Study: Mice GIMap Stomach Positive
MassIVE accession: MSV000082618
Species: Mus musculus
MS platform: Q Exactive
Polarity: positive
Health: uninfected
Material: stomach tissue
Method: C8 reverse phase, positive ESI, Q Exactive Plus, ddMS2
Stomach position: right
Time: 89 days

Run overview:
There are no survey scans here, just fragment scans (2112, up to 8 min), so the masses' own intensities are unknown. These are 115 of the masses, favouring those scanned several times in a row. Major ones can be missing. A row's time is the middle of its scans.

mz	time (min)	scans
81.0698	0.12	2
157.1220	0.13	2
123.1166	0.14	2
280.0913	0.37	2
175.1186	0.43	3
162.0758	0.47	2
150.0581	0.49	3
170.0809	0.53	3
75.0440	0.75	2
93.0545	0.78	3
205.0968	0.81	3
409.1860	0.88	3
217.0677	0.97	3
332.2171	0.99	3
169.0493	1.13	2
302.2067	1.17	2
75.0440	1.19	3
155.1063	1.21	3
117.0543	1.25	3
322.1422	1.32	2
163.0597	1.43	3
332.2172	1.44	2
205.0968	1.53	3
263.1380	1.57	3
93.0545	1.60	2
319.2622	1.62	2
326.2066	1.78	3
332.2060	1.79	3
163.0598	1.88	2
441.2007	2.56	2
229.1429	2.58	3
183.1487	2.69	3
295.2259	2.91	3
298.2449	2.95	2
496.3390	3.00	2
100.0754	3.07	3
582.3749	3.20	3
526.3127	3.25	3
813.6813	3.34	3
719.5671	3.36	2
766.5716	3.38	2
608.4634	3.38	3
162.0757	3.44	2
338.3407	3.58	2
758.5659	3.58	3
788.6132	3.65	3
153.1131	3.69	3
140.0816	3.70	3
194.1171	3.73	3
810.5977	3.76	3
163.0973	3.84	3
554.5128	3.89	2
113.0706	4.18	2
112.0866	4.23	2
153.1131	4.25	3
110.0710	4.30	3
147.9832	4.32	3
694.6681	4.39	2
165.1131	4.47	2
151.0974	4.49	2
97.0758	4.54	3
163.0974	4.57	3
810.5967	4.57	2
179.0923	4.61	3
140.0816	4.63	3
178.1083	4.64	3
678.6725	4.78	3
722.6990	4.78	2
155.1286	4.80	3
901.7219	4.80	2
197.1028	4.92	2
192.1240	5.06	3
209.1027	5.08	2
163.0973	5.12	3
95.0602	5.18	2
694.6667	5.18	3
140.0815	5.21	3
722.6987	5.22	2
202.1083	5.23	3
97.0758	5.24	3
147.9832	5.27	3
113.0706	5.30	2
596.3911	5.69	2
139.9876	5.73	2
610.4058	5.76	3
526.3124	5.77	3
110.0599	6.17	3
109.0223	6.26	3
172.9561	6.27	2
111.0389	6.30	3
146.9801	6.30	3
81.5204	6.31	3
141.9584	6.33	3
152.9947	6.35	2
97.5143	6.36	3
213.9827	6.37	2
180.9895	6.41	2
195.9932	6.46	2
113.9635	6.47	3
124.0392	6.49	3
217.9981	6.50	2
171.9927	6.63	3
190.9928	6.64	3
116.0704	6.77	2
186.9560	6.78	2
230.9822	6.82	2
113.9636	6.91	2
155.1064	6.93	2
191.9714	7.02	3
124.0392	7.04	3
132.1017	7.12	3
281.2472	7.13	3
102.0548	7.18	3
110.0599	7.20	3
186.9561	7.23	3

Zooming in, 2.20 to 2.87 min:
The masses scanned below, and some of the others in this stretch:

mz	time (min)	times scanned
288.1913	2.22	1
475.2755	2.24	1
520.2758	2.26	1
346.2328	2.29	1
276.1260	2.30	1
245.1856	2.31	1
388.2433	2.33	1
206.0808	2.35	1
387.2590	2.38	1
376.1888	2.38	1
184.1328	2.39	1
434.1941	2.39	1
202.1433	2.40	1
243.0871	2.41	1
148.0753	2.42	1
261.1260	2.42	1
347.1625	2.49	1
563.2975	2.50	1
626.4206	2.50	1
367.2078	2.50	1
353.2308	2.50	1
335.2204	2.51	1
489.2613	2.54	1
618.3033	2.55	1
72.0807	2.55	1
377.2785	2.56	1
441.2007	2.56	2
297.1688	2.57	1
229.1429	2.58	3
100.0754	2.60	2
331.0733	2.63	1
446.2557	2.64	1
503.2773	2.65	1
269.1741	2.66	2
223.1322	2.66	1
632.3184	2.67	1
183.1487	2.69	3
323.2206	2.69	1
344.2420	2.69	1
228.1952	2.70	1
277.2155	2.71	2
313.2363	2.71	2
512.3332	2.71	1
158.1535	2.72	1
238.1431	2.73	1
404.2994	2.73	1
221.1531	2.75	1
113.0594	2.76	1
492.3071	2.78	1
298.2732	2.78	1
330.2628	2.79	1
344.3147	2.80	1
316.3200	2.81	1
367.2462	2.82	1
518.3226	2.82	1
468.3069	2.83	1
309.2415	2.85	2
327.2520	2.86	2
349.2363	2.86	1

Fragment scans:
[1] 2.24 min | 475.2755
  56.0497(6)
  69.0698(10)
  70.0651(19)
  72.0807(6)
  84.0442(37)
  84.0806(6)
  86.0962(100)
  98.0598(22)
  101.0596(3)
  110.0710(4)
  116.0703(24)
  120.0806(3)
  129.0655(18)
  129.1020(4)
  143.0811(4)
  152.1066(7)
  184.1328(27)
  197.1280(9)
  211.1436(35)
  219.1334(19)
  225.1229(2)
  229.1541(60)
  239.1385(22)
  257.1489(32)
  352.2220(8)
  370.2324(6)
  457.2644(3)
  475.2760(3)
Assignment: Ion formula probably C21H39N4O8+.
Peak formulas, by exact mass:
m/z 56.0497 C3H6N+
m/z 69.0698 C5H9+
m/z 70.0651 C4H8N+
m/z 72.0807 C4H10N+
m/z 84.0442 C4H6NO+
m/z 84.0806 C5H10N+
m/z 86.0962 C5H12N+
m/z 98.0598 C5H8NO+
m/z 116.0703 C5H10NO2+
m/z 129.0655 C5H9N2O2+
m/z 143.0811 C6H11N2O2+
m/z 152.1066 C9H14NO+
m/z 184.1328 C10H18NO2+
m/z 197.1280 C10H17N2O2+
m/z 211.1436 C11H19N2O2+
m/z 219.1334 C9H19N2O4+
m/z 229.1541 C11H21N2O3+
m/z 239.1385 C12H19N2O3+
m/z 257.1489 C12H21N2O4+
m/z 352.2220 C18H30N3O4+ loss of C3H9NO4
m/z 370.2324 C18H32N3O5+ loss of C3H7NO3
m/z 475.2760 precursor

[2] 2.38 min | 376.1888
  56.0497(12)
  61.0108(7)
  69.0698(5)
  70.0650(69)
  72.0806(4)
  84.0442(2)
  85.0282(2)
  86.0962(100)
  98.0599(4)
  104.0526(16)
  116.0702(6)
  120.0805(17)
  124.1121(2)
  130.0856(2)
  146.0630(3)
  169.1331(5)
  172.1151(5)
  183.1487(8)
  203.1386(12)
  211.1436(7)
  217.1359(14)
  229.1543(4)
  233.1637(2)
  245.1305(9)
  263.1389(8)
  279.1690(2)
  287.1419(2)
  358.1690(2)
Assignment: Ion C16H30N3O5S+, likely [M+H]+ of C16H29N3O5S; structure open. Likely class: Carboxylic acids and derivatives. This scan alone may not settle the call.
Candidates for C16H29N3O5S [M+H]+, with the chance of each:
CSCCC(NC(C)=O)C(=O)NC(CC(C)C)C(=O)NC(C)C(=O)O (in silico): 0.09
COC(=O)CNC(=O)C(CC(C)C)NC(=O)C(CCSC)NC(C)=O (in silico): 0.04
not listed: 0.87
Peak formulas, by exact mass:
m/z 56.0497 C3H6N+
m/z 61.0108 C2H5S+
m/z 69.0698 C5H9+
m/z 70.0650 C4H8N+
m/z 72.0806 C4H10N+
m/z 86.0962 C5H12N+
m/z 98.0599 C5H8NO+
m/z 104.0526 C4H10NS+
m/z 116.0702 C5H10NO2+
m/z 120.0805 C8H10N+
m/z 169.1331 C9H17N2O+
m/z 172.1151 C9H18NS+
m/z 183.1487 C10H19N2O+ loss of C6H11NO4S
m/z 203.1386 C9H19N2O3+ loss of C7H11NO2S
m/z 211.1436 C11H19N2O2+ loss of C5H11NO3S
m/z 217.1359 C10H21N2OS+ loss of C6H9NO4
m/z 229.1543 C11H21N2O3+ loss of C5H9NO2S
m/z 245.1305 C11H21N2O2S+ loss of C5H9NO3
m/z 263.1389 C14H19N2O3+

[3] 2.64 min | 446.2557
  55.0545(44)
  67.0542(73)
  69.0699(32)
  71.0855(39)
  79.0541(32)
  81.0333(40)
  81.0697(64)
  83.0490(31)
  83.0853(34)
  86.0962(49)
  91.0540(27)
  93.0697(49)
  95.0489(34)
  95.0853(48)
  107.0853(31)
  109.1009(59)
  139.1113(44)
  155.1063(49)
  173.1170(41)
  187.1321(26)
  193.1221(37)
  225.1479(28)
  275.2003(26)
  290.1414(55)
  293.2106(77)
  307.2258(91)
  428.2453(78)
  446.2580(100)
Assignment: Ion formula probably C22H40NO6S+.
Peak formulas, by exact mass:
m/z 55.0545 C4H7+
m/z 67.0542 C5H7+
m/z 69.0699 C5H9+
m/z 71.0855 C5H11+
m/z 79.0541 C6H7+
m/z 81.0333 C5H5O+
m/z 81.0697 C6H9+
m/z 83.0490 C5H7O+
m/z 83.0853 C6H11+
m/z 86.0962 C5H12N+
m/z 91.0540 C7H7+
m/z 93.0697 C7H9+
m/z 95.0489 C6H7O+
m/z 95.0853 C7H11+
m/z 107.0853 C8H11+
m/z 109.1009 C8H13+
m/z 139.1113 C9H15O+
m/z 155.1063 C9H15O2+
m/z 173.1170 C9H17O3+
m/z 187.1321 C10H19O3+
m/z 193.1221 C12H17O2+
m/z 225.1479 C13H21O3+
m/z 275.2003 C18H27O2+
m/z 290.1414 C13H24NO4S+ loss of C9H16O2
m/z 293.2106 C18H29O3+ loss of C4H11NO3S
m/z 307.2258 C19H31O3+ loss of C3H9NO3S
m/z 428.2453 C22H38NO5S+ loss of H2O
m/z 446.2580 precursor

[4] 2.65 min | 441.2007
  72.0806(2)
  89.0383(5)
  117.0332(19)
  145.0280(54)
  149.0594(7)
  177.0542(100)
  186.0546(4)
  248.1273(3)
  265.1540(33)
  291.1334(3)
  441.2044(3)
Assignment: C24H28N2O6, [M+H]+: Diferuloyl putrescine or an isomer (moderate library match). COc1cc(C=CC(=O)NCCCCNC(=O)C=Cc2ccc(O)c(OC)c2)ccc1O. Class: Benzenoids / Phenols.
Peak formulas, by exact mass:
m/z 117.0332 C8H5O+
m/z 145.0280 C9H5O2+
m/z 149.0594 C9H9O2+
m/z 177.0542 C10H9O3+
m/z 248.1273 C14H18NO3+ loss of C10H11NO3
m/z 265.1540 C14H21N2O3+ loss of C10H8O3
m/z 291.1334 C15H19N2O4+ loss of C9H10O2
m/z 441.2044 precursor

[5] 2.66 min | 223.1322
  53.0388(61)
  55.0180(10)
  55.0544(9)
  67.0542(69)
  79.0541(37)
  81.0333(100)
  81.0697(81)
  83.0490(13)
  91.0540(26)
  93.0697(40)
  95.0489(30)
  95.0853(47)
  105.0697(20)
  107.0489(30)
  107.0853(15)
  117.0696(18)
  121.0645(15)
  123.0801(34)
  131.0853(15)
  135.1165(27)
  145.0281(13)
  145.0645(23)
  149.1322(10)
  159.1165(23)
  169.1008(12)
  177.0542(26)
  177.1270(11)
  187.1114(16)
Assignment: Ion formula C13H19O3+; adduct and structure open.
Peak formulas, by exact mass:
m/z 53.0388 C4H5+ loss of C9H14O3
m/z 55.0180 C3H3O+ loss of C10H16O2
m/z 55.0544 C4H7+ loss of C9H12O3
m/z 67.0542 C5H7+ loss of C8H12O3
m/z 79.0541 C6H7+ loss of C7H12O3
m/z 81.0333 C5H5O+ loss of C8H14O2
m/z 81.0697 C6H9+ loss of C7H10O3
m/z 83.0490 C5H7O+ loss of C8H12O2
m/z 91.0540 C7H7+ loss of C6H12O3
m/z 93.0697 C7H9+ loss of C6H10O3
m/z 95.0489 C6H7O+ loss of C7H12O2
m/z 95.0853 C7H11+ loss of C6H8O3
m/z 105.0697 C8H9+ loss of C5H10O3
m/z 107.0489 C7H7O+ loss of C6H12O2
m/z 107.0853 C8H11+ loss of C5H8O3
m/z 117.0696 C9H9+ loss of C4H10O3
m/z 121.0645 C8H9O+ loss of C5H10O2
m/z 123.0801 C8H11O+ loss of C5H8O2
m/z 131.0853 C10H11+ loss of C3H8O3
m/z 135.1165 C10H15+ loss of C3H4O3
m/z 145.0645 C10H9O+
m/z 149.1322 C11H17+ loss of C2H2O3
m/z 159.1165 C12H15+ loss of CH2O2 + H2O
m/z 169.1008 C13H13+ loss of 3 H2O
m/z 177.1270 C12H17O+ loss of CH2O2
m/z 187.1114 C13H15O+ loss of 2 H2O

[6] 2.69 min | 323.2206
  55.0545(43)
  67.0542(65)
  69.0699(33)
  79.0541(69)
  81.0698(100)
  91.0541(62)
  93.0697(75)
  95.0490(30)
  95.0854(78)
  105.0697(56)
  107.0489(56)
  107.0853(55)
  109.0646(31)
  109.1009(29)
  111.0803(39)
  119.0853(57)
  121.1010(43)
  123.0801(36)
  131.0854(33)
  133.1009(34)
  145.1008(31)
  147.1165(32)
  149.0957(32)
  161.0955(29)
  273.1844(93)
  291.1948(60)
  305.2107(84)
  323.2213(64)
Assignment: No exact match. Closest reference: FA 18:3;O2 ([M+H-H2O]+ 293.2111), shifted by +30.0106 (+CH2O). Ion formula C19H31O4+. The formula is firmer than the structure.
Peak formulas, by exact mass:
m/z 55.0545 C4H7+
m/z 67.0542 C5H7+
m/z 69.0699 C5H9+
m/z 79.0541 C6H7+
m/z 81.0698 C6H9+
m/z 91.0541 C7H7+
m/z 93.0697 C7H9+
m/z 95.0490 C6H7O+
m/z 95.0854 C7H11+
m/z 105.0697 C8H9+
m/z 107.0489 C7H7O+
m/z 107.0853 C8H11+
m/z 109.0646 C7H9O+
m/z 109.1009 C8H13+
m/z 111.0803 C7H11O+
m/z 119.0853 C9H11+
m/z 121.1010 C9H13+
m/z 123.0801 C8H11O+
m/z 131.0854 C10H11+ loss of C9H20O4
m/z 133.1009 C10H13+ loss of C9H18O4
m/z 145.1008 C11H13+ loss of C8H18O4
m/z 147.1165 C11H15+ loss of C8H16O4
m/z 149.0957 C10H13O+ loss of C9H18O3
m/z 161.0955 C11H13O+ loss of C8H18O3
m/z 305.2107 C19H29O3+ loss of H2O
m/z 323.2213 precursor

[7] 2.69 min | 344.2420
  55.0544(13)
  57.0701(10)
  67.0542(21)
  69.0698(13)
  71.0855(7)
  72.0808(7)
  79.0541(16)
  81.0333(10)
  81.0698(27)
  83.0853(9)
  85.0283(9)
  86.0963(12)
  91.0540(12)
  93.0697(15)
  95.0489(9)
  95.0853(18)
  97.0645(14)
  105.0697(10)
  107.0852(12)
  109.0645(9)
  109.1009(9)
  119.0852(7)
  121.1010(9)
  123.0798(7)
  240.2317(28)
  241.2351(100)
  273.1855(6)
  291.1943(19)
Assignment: Ion formula C18H34NO5+; adduct and structure open.
Peak formulas, by exact mass:
m/z 55.0544 C4H7+
m/z 57.0701 C4H9+
m/z 67.0542 C5H7+
m/z 69.0698 C5H9+
m/z 71.0855 C5H11+
m/z 79.0541 C6H7+
m/z 81.0333 C5H5O+
m/z 81.0698 C6H9+
m/z 83.0853 C6H11+
m/z 85.0283 C4H5O2+
m/z 91.0540 C7H7+
m/z 93.0697 C7H9+
m/z 95.0489 C6H7O+
m/z 95.0853 C7H11+
m/z 97.0645 C6H9O+
m/z 105.0697 C8H9+
m/z 107.0852 C8H11+
m/z 109.0645 C7H9O+
m/z 109.1009 C8H13+
m/z 119.0852 C9H11+
m/z 121.1010 C9H13+
m/z 123.0798 C8H11O+
m/z 240.2317 C15H30NO+ loss of C3H4O4
m/z 273.1855 C18H25O2+
m/z 291.1943 C18H27O3+ loss of 2 H2O + NH3

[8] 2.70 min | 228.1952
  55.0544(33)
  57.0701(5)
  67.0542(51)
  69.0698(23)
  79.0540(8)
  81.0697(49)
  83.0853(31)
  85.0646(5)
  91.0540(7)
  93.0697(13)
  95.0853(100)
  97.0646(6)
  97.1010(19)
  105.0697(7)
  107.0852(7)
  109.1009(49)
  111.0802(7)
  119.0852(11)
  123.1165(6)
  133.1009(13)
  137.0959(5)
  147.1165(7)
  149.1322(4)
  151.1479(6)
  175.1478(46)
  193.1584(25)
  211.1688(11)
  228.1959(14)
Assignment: Ion formula C13H26NO2+; adduct and structure open.
Peak formulas, by exact mass:
m/z 55.0544 C4H7+ loss of C9H19NO2
m/z 57.0701 C4H9+ loss of C9H17NO2
m/z 67.0542 C5H7+ loss of C8H19NO2
m/z 69.0698 C5H9+ loss of C8H17NO2
m/z 79.0540 C6H7+
m/z 81.0697 C6H9+ loss of C7H17NO2
m/z 83.0853 C6H11+ loss of C7H15NO2
m/z 85.0646 C5H9O+ loss of C8H17NO
m/z 91.0540 C7H7+
m/z 93.0697 C7H9+
m/z 95.0853 C7H11+ loss of C6H15NO2
m/z 97.0646 C6H9O+ loss of C7H17NO
m/z 97.1010 C7H13+ loss of C6H13NO2
m/z 105.0697 C8H9+
m/z 107.0852 C8H11+
m/z 109.1009 C8H13+ loss of C5H13NO2
m/z 111.0802 C7H11O+ loss of C6H15NO
m/z 119.0852 C9H11+
m/z 123.1165 C9H15+ loss of C4H11NO2
m/z 133.1009 C10H13+
m/z 147.1165 C11H15+
m/z 149.1322 C11H17+
m/z 151.1479 C11H19+ loss of C2H7NO2
m/z 175.1478 C13H19+ loss of 2 H2O + NH3
m/z 193.1584 C13H21O+ loss of H2O + NH3
m/z 211.1688 C13H23O2+ loss of NH3
m/z 228.1959 precursor

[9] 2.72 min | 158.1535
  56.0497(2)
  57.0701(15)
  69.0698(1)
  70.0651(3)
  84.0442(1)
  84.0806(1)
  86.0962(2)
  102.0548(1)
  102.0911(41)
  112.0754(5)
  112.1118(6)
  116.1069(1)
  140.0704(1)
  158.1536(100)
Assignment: Ion C9H20NO+, likely [M+H]+ of C9H19NO; structure open.
Candidates for C9H19NO [M+H]+, with the chance of each:
N,N-dibutylformamide, CCCCN(C=O)CCCC: 0.12
N-(2-methylpropyl)pentanamide, CCCCC(=O)NCC(C)C: 0.04
not listed: 0.84
Peak formulas, by exact mass:
m/z 56.0497 C3H6N+ loss of C6H14O
m/z 57.0701 C4H9+ loss of C5H11NO
m/z 70.0651 C4H8N+ loss of C5H12O
m/z 86.0962 C5H12N+ loss of C4H8O
m/z 102.0911 C5H12NO+ loss of C4H8
m/z 112.1118 C7H14N+ loss of C2H6O
m/z 158.1536 precursor

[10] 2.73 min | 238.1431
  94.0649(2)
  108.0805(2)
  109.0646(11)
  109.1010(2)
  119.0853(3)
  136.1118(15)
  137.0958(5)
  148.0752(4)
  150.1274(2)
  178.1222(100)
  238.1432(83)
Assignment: Ion C13H20NO3+, likely [M+H]+ of C13H19NO3; structure open. Likely class: Azoles.
Peak formulas, by exact mass:
m/z 109.0646 C7H9O+ loss of C6H11NO2
m/z 136.1118 C9H14N+ loss of C4H6O3
m/z 137.0958 C9H13O+ loss of C4H7NO2
m/z 148.0752 C9H10NO+ loss of C4H10O2
m/z 178.1222 C11H16NO+ loss of C2H4O2
m/z 238.1432 precursor

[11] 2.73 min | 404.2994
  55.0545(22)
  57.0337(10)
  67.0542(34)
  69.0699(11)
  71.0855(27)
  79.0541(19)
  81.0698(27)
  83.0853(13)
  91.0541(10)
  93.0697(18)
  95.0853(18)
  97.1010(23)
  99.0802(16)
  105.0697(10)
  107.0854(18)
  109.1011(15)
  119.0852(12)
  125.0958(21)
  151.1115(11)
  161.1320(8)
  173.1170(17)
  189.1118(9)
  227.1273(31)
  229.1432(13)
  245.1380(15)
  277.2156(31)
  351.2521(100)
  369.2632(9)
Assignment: Ion C21H42NO6+, likely [M+NH4]+ of C21H38O6; structure open.
Peak formulas, by exact mass:
m/z 55.0545 C4H7+
m/z 57.0337 C3H5O+
m/z 67.0542 C5H7+
m/z 69.0699 C5H9+
m/z 71.0855 C5H11+
m/z 79.0541 C6H7+
m/z 81.0698 C6H9+
m/z 83.0853 C6H11+
m/z 91.0541 C7H7+
m/z 93.0697 C7H9+
m/z 95.0853 C7H11+
m/z 97.1010 C7H13+
m/z 99.0802 C6H11O+
m/z 105.0697 C8H9+
m/z 107.0854 C8H11+
m/z 109.1011 C8H13+
m/z 119.0852 C9H11+
m/z 125.0958 C8H13O+
m/z 151.1115 C10H15O+
m/z 161.1320 C12H17+
m/z 173.1170 C9H17O3+
m/z 189.1118 C9H17O4+
m/z 229.1432 C12H21O4+ loss of C9H21NO2
m/z 245.1380 C12H21O5+ loss of C9H21NO
m/z 277.2156 C18H29O2+
m/z 351.2521 C21H35O4+ loss of 2 H2O + NH3
m/z 369.2632 C21H37O5+ loss of H2O + NH3

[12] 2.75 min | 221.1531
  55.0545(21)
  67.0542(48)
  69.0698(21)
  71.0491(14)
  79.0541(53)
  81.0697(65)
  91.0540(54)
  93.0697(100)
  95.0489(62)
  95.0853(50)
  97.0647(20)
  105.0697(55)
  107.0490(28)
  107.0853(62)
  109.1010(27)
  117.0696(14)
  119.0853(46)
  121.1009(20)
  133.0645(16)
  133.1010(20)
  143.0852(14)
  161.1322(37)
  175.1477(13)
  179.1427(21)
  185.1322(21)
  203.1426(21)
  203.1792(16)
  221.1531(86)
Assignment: Ion formula C14H21O2+; adduct and structure open.
Peak formulas, by exact mass:
m/z 55.0545 C4H7+ loss of C10H14O2
m/z 67.0542 C5H7+ loss of C9H14O2
m/z 69.0698 C5H9+ loss of C9H12O2
m/z 71.0491 C4H7O+ loss of C10H14O
m/z 79.0541 C6H7+ loss of C8H14O2
m/z 81.0697 C6H9+ loss of C8H12O2
m/z 91.0540 C7H7+ loss of C7H14O2
m/z 93.0697 C7H9+ loss of C7H12O2
m/z 95.0489 C6H7O+ loss of C8H14O
m/z 95.0853 C7H11+ loss of C7H10O2
m/z 97.0647 C6H9O+ loss of C8H12O
m/z 105.0697 C8H9+ loss of C6H12O2
m/z 107.0490 C7H7O+ loss of C7H14O
m/z 107.0853 C8H11+ loss of C6H10O2
m/z 109.1010 C8H13+ loss of C6H8O2
m/z 117.0696 C9H9+ loss of C5H12O2
m/z 119.0853 C9H11+ loss of C5H10O2
m/z 121.1009 C9H13+ loss of C5H8O2
m/z 133.0645 C9H9O+ loss of C5H12O
m/z 133.1010 C10H13+ loss of C4H8O2
m/z 143.0852 C11H11+
m/z 161.1322 C12H17+ loss of C2H4O2
m/z 175.1477 C13H19+ loss of CH2O2
m/z 179.1427 C12H19O+ loss of C2H2O
m/z 185.1322 C14H17+ loss of 2 H2O
m/z 203.1426 C14H19O+ loss of H2O
m/z 221.1531 precursor

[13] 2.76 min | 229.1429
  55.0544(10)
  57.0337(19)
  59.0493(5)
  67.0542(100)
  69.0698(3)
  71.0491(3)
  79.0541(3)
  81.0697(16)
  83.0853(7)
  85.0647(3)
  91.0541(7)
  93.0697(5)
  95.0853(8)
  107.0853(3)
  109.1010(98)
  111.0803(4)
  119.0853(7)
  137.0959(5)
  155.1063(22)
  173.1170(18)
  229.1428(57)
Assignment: Ion C12H21O4+, likely [M+H]+ of C12H20O4; structure open.
Peak formulas, by exact mass:
m/z 55.0544 C4H7+ loss of C8H14O4
m/z 57.0337 C3H5O+ loss of C9H16O3
m/z 59.0493 C3H7O+ loss of C9H14O3
m/z 67.0542 C5H7+ loss of C7H14O4
m/z 81.0697 C6H9+ loss of C6H12O4
m/z 83.0853 C6H11+ loss of C6H10O4
m/z 91.0541 C7H7+
m/z 93.0697 C7H9+ loss of C5H12O4
m/z 95.0853 C7H11+ loss of C5H10O4
m/z 109.1010 C8H13+ loss of C4H8O4
m/z 111.0803 C7H11O+ loss of C5H10O3
m/z 119.0853 C9H11+
m/z 137.0959 C9H13O+ loss of C3H8O3
m/z 155.1063 C9H15O2+ loss of C3H6O2
m/z 173.1170 C9H17O3+ loss of C3H4O
m/z 229.1428 precursor

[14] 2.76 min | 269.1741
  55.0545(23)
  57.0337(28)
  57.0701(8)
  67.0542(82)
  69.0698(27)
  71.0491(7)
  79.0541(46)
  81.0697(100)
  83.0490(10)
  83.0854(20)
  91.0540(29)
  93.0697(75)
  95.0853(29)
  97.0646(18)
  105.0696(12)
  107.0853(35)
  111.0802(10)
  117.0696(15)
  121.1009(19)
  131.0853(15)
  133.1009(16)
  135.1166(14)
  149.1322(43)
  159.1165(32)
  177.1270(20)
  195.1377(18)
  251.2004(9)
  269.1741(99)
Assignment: Ion formula C15H25O4+; adduct and structure open.
Peak formulas, by exact mass:
m/z 55.0545 C4H7+
m/z 57.0337 C3H5O+
m/z 57.0701 C4H9+
m/z 67.0542 C5H7+
m/z 69.0698 C5H9+
m/z 71.0491 C4H7O+ loss of C11H18O3
m/z 79.0541 C6H7+ loss of C9H18O4
m/z 81.0697 C6H9+ loss of C9H16O4
m/z 83.0490 C5H7O+ loss of C10H18O3
m/z 83.0854 C6H11+ loss of C9H14O4
m/z 91.0540 C7H7+ loss of C8H18O4
m/z 93.0697 C7H9+ loss of C8H16O4
m/z 95.0853 C7H11+ loss of C8H14O4
m/z 97.0646 C6H9O+ loss of C9H16O3
m/z 105.0696 C8H9+ loss of C7H16O4
m/z 107.0853 C8H11+ loss of C7H14O4
m/z 111.0802 C7H11O+ loss of C8H14O3
m/z 117.0696 C9H9+
m/z 121.1009 C9H13+ loss of C6H12O4
m/z 131.0853 C10H11+
m/z 133.1009 C10H13+ loss of C5H12O4
m/z 135.1166 C10H15+ loss of C5H10O4
m/z 149.1322 C11H17+ loss of C4H8O4
m/z 159.1165 C12H15+
m/z 177.1270 C12H17O+ loss of C3H8O3
m/z 195.1377 C12H19O2+ loss of C3H6O2
m/z 269.1741 precursor

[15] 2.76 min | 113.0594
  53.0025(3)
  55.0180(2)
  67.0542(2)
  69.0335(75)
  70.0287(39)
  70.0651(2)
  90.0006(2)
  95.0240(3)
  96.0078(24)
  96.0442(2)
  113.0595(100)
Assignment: Ion formula C6H9O2+; adduct and structure open. Likely class: Carboxylic acids and derivatives.
Candidates for C6H10O3 [M+H-H2O]+, with the chance of each:
(Hydroxyethyl)methacrylate, C=C(C)C(=O)OCCO: 0.31
not listed: 0.69
Peak formulas, by exact mass:
m/z 53.0025 C3HO+ loss of C3H8O
m/z 69.0335 C4H5O+ loss of C2H4O
m/z 113.0595 precursor

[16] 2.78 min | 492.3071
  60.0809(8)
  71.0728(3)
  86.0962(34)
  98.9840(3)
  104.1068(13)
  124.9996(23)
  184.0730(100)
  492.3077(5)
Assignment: Fragments are those of a lysophosphatidylcholine. Mass fits LPC 16:2, C24H46NO7P, as [M+H]+.
Peak formulas, by exact mass:
m/z 60.0809 C3H10N+
m/z 86.0962 C5H12N+
m/z 104.1068 C5H14NO+
m/z 124.9996 C2H6O4P+
m/z 184.0730 C5H15NO4P+
m/z 492.3077 precursor

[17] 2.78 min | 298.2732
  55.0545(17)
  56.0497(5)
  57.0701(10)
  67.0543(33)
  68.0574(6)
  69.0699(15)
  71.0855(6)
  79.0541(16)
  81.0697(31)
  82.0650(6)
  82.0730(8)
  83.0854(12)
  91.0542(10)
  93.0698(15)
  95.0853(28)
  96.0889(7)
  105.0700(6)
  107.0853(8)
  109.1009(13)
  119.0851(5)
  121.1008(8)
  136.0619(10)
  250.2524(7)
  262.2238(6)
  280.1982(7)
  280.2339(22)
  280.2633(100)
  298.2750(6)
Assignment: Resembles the [M+H]+ spectrum of SPB 17:1;O2 (m/z 286.2741); the precursor differs by +C. That gives C18H35NO2 ([M+H]+). The formula is firmer than the structure.
Peak formulas, by exact mass:
m/z 55.0545 C4H7+
m/z 56.0497 C3H6N+
m/z 57.0701 C4H9+
m/z 67.0543 C5H7+
m/z 69.0699 C5H9+
m/z 71.0855 C5H11+
m/z 79.0541 C6H7+
m/z 81.0697 C6H9+
m/z 82.0650 C5H8N+
m/z 83.0854 C6H11+
m/z 91.0542 C7H7+
m/z 93.0698 C7H9+
m/z 95.0853 C7H11+
m/z 105.0700 C8H9+
m/z 107.0853 C8H11+
m/z 109.1009 C8H13+ loss of C10H23NO2
m/z 119.0851 C9H11+
m/z 121.1008 C9H13+
m/z 250.2524 C17H32N+ loss of CH4O2
m/z 280.2633 C18H34NO+ loss of H2O
m/z 298.2750 precursor

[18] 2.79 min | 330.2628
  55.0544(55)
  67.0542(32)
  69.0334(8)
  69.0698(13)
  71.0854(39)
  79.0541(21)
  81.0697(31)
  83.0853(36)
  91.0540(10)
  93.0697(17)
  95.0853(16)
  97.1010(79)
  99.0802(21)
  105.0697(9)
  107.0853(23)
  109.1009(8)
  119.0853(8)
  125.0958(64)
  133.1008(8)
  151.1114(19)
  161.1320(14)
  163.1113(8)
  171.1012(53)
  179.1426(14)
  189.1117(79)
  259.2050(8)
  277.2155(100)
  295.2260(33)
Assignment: Ion formula C18H36NO4+; adduct and structure open. Likely class: Fatty Acyls.
Peak formulas, by exact mass:
m/z 55.0544 C4H7+
m/z 67.0542 C5H7+
m/z 69.0334 C4H5O+
m/z 69.0698 C5H9+
m/z 71.0854 C5H11+
m/z 79.0541 C6H7+
m/z 81.0697 C6H9+
m/z 83.0853 C6H11+
m/z 91.0540 C7H7+
m/z 93.0697 C7H9+
m/z 95.0853 C7H11+
m/z 97.1010 C7H13+
m/z 99.0802 C6H11O+
m/z 105.0697 C8H9+
m/z 107.0853 C8H11+
m/z 109.1009 C8H13+
m/z 119.0853 C9H11+
m/z 125.0958 C8H13O+
m/z 133.1008 C10H13+
m/z 151.1114 C10H15O+
m/z 161.1320 C12H17+
m/z 163.1113 C11H15O+
m/z 171.1012 C9H15O3+ loss of C9H21NO
m/z 179.1426 C12H19O+
m/z 189.1117 C9H17O4+ loss of C9H19N
m/z 259.2050 C18H27O+
m/z 277.2155 C18H29O2+ loss of 2 H2O + NH3
m/z 295.2260 C18H31O3+ loss of H2O + NH3

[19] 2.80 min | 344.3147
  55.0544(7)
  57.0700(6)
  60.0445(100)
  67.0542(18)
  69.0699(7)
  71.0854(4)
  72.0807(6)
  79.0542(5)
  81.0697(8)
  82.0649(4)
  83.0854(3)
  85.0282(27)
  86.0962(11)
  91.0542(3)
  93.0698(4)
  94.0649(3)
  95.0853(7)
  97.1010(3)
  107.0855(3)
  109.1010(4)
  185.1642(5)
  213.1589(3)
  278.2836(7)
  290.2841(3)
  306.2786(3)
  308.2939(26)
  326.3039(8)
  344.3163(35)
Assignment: Ion formula C20H42NO3+; adduct and structure open.
Peak formulas, by exact mass:
m/z 55.0544 C4H7+
m/z 57.0700 C4H9+
m/z 60.0445 C2H6NO+
m/z 67.0542 C5H7+
m/z 69.0699 C5H9+
m/z 72.0807 C4H10N+
m/z 79.0542 C6H7+
m/z 81.0697 C6H9+
m/z 85.0282 C4H5O2+
m/z 86.0962 C5H12N+
m/z 95.0853 C7H11+
m/z 109.1010 C8H13+
m/z 278.2836 C19H36N+
m/z 308.2939 C20H38NO+ loss of 2 H2O
m/z 326.3039 C20H40NO2+ loss of H2O
m/z 344.3163 precursor

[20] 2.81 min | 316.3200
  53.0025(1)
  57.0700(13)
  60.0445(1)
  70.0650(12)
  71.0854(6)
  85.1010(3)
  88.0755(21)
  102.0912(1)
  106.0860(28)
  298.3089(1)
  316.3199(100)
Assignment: Ion formula C19H42NO2+; adduct and structure open.
Peak formulas, by exact mass:
m/z 57.0700 C4H9+
m/z 71.0854 C5H11+
m/z 85.1010 C6H13+
m/z 298.3089 C19H40NO+ loss of H2O
m/z 316.3199 precursor

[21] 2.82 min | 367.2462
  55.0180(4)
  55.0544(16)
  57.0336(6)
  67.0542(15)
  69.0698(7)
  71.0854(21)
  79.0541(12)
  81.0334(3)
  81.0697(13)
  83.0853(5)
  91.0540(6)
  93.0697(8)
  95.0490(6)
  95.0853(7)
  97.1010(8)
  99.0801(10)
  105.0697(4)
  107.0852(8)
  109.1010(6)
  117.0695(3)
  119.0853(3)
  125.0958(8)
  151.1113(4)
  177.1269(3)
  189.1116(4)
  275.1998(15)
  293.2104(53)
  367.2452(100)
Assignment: Ion formula C21H35O5+; adduct and structure open.
Peak formulas, by exact mass:
m/z 55.0180 C3H3O+
m/z 55.0544 C4H7+
m/z 57.0336 C3H5O+
m/z 67.0542 C5H7+
m/z 69.0698 C5H9+
m/z 71.0854 C5H11+
m/z 79.0541 C6H7+
m/z 81.0334 C5H5O+
m/z 81.0697 C6H9+
m/z 83.0853 C6H11+
m/z 91.0540 C7H7+
m/z 93.0697 C7H9+
m/z 95.0490 C6H7O+
m/z 95.0853 C7H11+
m/z 97.1010 C7H13+
m/z 99.0801 C6H11O+
m/z 105.0697 C8H9+
m/z 107.0852 C8H11+
m/z 109.1010 C8H13+
m/z 117.0695 C9H9+
m/z 119.0853 C9H11+
m/z 125.0958 C8H13O+
m/z 151.1113 C10H15O+
m/z 177.1269 C12H17O+ loss of C9H18O4
m/z 189.1116 C9H17O4+ loss of C12H18O
m/z 275.1998 C18H27O2+ loss of C3H8O3
m/z 293.2104 C18H29O3+ loss of C3H6O2
m/z 367.2452 precursor

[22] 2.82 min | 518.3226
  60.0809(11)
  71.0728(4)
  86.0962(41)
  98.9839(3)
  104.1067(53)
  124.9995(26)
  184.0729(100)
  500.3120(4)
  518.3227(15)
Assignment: Level 3: LPC 18:3 | C26H48NO7P | [M+H]+. Double-bond position and branching are not determined.
Peak formulas, by exact mass:
m/z 60.0809 C3H10N+
m/z 86.0962 C5H12N+
m/z 104.1067 C5H14NO+
m/z 124.9995 C2H6O4P+
m/z 184.0729 C5H15NO4P+
m/z 518.3227 precursor

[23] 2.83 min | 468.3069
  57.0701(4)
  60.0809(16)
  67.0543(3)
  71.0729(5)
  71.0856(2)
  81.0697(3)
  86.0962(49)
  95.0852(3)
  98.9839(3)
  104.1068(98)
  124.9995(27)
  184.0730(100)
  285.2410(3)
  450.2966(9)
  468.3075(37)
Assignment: Lipid: LPC 14:0 (C22H46NO7P, [M+H]+). The spectrum gives chain length, not branching or attachment site.
Peak formulas, by exact mass:
m/z 60.0809 C3H10N+
m/z 86.0962 C5H12N+
m/z 104.1068 C5H14NO+
m/z 124.9995 C2H6O4P+
m/z 184.0730 C5H15NO4P+
m/z 450.2966 C22H45NO6P+ loss of H2O
m/z 468.3075 precursor

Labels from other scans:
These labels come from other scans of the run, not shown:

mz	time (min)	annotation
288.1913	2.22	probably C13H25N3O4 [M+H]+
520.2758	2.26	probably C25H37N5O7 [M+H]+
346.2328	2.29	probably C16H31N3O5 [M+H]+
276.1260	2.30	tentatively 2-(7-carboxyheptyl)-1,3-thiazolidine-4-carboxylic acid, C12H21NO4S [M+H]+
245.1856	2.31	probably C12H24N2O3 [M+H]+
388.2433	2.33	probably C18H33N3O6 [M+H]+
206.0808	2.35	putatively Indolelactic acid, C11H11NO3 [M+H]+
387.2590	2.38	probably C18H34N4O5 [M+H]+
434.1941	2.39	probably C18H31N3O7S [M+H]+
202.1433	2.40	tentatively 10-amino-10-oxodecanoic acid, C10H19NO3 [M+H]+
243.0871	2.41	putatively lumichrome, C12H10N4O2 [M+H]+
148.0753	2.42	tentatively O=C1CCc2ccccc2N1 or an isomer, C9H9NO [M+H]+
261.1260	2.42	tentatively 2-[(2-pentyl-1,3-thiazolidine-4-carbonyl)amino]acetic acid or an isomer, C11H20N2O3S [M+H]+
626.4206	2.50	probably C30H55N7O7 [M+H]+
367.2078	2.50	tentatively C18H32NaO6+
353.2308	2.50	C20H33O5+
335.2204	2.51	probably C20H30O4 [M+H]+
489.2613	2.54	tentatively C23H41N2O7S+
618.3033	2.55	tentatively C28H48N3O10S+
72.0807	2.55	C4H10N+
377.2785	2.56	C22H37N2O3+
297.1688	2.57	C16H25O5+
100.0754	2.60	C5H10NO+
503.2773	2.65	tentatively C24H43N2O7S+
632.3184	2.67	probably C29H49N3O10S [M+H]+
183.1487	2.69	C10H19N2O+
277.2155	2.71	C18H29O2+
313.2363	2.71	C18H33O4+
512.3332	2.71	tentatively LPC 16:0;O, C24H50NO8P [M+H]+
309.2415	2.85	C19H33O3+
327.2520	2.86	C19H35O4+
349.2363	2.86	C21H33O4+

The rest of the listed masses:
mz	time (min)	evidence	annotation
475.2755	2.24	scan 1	tentatively C21H39N4O8+
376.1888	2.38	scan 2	probably C16H29N3O5S [M+H]+
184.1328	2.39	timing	probably [M+H-H2O]+ of the molecule that gives 202.1433 (tentatively 10-amino-10-oxodecanoic acid)
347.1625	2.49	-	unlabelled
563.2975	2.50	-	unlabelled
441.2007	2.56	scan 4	tentatively Diferuloyl putrescine or an isomer, C24H28N2O6 [M+H]+
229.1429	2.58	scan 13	probably C12H20O4 [M+H]+
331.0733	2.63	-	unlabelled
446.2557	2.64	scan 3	tentatively C22H40NO6S+
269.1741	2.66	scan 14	C15H25O4+
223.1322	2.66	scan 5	C13H19O3+
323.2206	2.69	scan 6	C19H31O4+
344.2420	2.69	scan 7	C18H34NO5+
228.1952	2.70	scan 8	C13H26NO2+
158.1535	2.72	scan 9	probably C9H19NO [M+H]+
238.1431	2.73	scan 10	probably C13H19NO3 [M+H]+
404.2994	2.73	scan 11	probably C21H38O6 [M+NH4]+
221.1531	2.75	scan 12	C14H21O2+
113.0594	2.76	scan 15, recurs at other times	C6H9O2+ (perhaps background, or a peak's tail)
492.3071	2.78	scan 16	LPC 16:2, C24H46NO7P [M+H]+
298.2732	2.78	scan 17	probably C18H35NO2 [M+H]+
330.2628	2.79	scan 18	C18H36NO4+
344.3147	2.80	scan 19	C20H42NO3+
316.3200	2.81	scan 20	C19H42NO2+
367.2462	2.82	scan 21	C21H35O5+
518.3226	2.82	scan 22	LPC 18:3, C26H48NO7P [M+H]+
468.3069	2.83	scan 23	LPC 14:0, C22H46NO7P [M+H]+

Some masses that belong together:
- At 2.40 min, 2 masses probably come from one molecule, tentatively 10-amino-10-oxodecanoic acid (C10H19NO3): 202.1433 [M+H]+ and 184.1328 [M+H-H2O]+.